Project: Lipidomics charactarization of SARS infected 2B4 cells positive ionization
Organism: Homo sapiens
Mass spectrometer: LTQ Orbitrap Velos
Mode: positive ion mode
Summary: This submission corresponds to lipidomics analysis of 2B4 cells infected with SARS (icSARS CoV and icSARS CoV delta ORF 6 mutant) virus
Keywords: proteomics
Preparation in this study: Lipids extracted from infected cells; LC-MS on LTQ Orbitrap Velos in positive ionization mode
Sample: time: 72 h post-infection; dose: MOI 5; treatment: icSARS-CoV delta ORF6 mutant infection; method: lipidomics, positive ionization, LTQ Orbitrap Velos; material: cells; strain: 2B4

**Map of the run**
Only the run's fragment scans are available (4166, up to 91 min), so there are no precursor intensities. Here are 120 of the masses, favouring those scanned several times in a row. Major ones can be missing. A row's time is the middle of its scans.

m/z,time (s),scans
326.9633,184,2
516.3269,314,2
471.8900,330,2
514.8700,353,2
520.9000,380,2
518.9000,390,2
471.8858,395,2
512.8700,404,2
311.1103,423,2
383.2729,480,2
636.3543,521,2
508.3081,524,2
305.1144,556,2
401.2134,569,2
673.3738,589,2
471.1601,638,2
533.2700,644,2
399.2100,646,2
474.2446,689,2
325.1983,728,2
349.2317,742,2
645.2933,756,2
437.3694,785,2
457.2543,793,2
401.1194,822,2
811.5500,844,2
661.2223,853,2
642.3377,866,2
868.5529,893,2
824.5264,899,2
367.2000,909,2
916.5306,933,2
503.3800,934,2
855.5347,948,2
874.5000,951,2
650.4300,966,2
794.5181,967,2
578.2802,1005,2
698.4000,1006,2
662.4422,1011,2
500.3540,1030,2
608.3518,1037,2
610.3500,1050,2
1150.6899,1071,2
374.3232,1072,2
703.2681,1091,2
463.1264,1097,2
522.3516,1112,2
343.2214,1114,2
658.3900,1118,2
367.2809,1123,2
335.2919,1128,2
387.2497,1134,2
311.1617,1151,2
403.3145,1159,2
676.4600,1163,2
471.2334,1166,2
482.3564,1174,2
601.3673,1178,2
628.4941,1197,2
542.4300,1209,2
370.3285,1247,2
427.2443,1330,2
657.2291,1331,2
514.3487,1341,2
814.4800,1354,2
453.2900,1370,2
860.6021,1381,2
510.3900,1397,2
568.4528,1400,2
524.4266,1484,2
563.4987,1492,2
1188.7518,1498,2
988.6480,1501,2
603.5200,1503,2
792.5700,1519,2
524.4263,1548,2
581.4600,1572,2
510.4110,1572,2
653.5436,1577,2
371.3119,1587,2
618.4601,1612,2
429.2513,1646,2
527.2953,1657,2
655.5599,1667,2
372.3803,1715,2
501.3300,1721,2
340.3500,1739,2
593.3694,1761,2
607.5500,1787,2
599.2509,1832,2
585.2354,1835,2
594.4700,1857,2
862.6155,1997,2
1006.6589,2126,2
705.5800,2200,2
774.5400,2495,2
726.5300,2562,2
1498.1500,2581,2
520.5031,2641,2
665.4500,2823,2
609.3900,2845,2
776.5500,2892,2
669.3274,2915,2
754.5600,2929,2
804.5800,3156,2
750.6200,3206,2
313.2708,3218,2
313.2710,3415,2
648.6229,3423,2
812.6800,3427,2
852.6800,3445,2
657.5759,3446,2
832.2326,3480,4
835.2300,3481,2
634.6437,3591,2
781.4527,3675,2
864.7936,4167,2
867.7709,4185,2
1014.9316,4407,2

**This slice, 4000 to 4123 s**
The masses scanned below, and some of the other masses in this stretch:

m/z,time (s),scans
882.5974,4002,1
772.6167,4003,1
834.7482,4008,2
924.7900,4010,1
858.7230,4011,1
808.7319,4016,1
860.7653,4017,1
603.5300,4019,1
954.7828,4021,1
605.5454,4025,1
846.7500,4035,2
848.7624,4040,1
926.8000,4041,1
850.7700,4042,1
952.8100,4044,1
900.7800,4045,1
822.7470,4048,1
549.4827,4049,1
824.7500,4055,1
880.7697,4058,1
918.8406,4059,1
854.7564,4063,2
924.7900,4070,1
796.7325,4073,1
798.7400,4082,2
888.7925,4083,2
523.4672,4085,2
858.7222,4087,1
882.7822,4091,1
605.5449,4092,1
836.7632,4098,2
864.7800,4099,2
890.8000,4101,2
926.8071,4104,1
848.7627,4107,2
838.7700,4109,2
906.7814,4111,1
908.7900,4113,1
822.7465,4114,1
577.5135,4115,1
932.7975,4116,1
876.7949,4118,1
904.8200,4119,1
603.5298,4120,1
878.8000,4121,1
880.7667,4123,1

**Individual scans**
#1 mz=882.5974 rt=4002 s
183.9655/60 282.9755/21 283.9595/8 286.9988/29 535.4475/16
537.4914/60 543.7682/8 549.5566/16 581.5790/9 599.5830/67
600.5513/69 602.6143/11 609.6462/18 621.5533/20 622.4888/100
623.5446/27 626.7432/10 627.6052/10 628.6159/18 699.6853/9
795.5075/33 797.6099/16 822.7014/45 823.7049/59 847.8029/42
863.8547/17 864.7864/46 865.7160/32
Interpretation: Ion formula probably C45H89NO13P+. This ion alone may not settle the call.

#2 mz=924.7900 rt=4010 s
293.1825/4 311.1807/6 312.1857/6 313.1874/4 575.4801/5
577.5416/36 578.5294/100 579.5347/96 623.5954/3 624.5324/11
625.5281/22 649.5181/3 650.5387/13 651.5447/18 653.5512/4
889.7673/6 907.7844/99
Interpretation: Ion formula probably C59H106NO6+. A better scan would help confirm this.

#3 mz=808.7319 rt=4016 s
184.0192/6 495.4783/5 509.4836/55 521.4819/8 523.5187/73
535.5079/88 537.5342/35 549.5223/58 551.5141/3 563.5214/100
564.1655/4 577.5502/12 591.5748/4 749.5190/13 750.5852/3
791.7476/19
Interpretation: Ion formula probably C50H98NO6+.

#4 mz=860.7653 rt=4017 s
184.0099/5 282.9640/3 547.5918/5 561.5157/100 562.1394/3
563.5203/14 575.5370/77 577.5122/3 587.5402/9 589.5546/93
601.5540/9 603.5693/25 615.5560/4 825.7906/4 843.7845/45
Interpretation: The ion is C54H102NO6+. A better scan would help confirm this.

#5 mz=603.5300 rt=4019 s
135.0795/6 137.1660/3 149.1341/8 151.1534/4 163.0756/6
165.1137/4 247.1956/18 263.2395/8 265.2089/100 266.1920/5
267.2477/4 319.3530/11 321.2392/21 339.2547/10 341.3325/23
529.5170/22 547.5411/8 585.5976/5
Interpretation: Ion formula probably C39H71O4+.

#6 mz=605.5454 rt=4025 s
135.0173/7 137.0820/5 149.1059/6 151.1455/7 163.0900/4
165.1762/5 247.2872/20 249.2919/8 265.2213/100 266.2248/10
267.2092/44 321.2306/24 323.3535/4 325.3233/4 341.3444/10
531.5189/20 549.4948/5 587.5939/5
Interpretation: The ion is C39H73O4+. A better scan would help confirm this.

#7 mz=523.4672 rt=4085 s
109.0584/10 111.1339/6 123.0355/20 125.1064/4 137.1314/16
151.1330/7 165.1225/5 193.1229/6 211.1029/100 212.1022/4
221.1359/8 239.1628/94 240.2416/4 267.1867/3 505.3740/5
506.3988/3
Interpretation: The ion is C33H63O4+. A better scan would help confirm this.

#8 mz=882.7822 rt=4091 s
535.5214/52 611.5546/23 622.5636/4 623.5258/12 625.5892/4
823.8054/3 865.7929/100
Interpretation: Ion formula probably C57H104NO5+. A better scan would help confirm this.

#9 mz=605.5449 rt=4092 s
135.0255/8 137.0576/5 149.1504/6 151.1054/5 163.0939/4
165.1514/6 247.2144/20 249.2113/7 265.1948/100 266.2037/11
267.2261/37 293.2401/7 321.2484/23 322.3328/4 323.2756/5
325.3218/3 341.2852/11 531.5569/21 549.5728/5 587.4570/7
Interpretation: The ion is C39H73O4+. A better scan would help confirm this.

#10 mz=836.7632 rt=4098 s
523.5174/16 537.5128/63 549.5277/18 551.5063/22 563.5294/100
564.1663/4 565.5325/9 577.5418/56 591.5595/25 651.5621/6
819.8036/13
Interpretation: Ion formula probably C52H102NO6+. A better scan would help confirm this.

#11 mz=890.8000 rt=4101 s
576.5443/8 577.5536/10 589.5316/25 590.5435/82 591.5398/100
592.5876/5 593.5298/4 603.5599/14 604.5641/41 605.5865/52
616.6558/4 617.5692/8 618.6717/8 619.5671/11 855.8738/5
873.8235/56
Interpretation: Ion formula probably C56H106NO6+. What was isolated is the M+2 isotope of that ion.

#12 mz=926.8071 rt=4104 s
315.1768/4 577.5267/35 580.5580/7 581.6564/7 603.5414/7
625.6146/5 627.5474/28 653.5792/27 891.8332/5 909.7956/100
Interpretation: Ion formula probably C59H108NO6+. A better scan would help confirm this.

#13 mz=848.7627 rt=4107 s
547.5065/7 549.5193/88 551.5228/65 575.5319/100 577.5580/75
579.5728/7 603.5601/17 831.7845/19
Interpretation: The ion is C53H102NO6+. A better scan would help confirm this.

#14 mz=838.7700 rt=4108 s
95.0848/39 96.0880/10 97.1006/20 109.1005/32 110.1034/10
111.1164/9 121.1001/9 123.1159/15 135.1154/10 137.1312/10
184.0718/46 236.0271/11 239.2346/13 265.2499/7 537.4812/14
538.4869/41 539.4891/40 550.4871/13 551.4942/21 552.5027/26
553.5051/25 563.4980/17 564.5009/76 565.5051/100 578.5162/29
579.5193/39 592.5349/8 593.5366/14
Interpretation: Small ions: 137.1312 C10H17+, 135.1154 C10H15+, 123.1159 C9H15+, 121.1001 C9H13+, 111.1164 C8H15+, 109.1005 C8H13+, 97.1006 C7H13+, 95.0848 C7H11+.

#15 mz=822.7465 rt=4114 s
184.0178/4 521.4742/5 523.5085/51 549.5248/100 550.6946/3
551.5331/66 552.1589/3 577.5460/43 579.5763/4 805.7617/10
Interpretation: The ion is C51H100NO6+. A better scan would help confirm this.

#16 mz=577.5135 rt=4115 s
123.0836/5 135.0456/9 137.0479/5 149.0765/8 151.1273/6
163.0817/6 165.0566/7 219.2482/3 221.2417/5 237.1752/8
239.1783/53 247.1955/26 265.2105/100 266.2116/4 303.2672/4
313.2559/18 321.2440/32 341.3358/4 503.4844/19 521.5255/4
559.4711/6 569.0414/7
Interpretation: Ion formula probably C37H69O4+. A better scan would help confirm this.

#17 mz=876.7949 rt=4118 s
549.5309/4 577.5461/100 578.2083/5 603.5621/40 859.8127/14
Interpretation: Ion formula probably C55H106NO6+. A better scan would help confirm this.

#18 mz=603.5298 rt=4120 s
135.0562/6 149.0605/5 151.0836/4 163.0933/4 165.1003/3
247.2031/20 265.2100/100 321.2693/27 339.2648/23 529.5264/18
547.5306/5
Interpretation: Ion formula probably C39H71O4+. A better scan would help confirm this.

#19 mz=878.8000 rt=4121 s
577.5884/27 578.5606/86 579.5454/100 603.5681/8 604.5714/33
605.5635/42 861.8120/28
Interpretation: Ion formula probably C55H106NO6+. What was isolated is the M+2 isotope of that ion.

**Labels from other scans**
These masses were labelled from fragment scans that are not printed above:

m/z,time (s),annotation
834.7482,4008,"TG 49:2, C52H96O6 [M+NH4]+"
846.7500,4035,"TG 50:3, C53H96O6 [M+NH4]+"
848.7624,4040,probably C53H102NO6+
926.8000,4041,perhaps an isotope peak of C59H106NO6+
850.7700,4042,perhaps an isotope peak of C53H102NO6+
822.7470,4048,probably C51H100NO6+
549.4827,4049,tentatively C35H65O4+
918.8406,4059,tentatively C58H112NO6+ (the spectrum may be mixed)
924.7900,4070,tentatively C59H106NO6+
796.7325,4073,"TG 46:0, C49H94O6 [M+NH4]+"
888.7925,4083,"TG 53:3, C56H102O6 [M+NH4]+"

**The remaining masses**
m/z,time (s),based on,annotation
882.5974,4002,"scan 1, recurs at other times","tentatively C45H89NO13P+ (perhaps background, or a peak's tail)"
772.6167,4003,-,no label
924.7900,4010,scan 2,tentatively C59H106NO6+
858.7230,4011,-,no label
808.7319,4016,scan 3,tentatively C50H98NO6+
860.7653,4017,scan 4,probably C54H102NO6+
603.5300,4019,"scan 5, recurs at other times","tentatively C39H71O4+ (perhaps background, or a peak's tail)"
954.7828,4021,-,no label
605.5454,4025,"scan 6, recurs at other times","probably C39H73O4+ (perhaps background, or a peak's tail)"
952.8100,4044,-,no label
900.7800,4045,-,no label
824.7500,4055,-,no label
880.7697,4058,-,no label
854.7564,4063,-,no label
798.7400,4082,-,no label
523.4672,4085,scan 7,probably C33H63O4+
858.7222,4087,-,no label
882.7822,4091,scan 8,tentatively C57H104NO5+
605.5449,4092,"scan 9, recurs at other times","probably C39H73O4+ (perhaps background, or a peak's tail)"
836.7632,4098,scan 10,tentatively C52H102NO6+
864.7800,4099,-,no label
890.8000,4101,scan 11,perhaps an isotope peak of C56H106NO6+
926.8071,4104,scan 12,tentatively C59H108NO6+
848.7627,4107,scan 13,probably C53H102NO6+
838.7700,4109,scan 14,no label
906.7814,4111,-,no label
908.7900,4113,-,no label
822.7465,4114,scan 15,probably C51H100NO6+
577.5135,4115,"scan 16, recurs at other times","tentatively C37H69O4+ (perhaps background, or a peak's tail)"
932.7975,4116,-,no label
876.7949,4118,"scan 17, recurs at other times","tentatively C55H106NO6+ (perhaps background, or a peak's tail)"
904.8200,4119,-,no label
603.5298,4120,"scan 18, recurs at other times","tentatively C39H71O4+ (perhaps background, or a peak's tail)"
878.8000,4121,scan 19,perhaps an isotope peak of C55H106NO6+
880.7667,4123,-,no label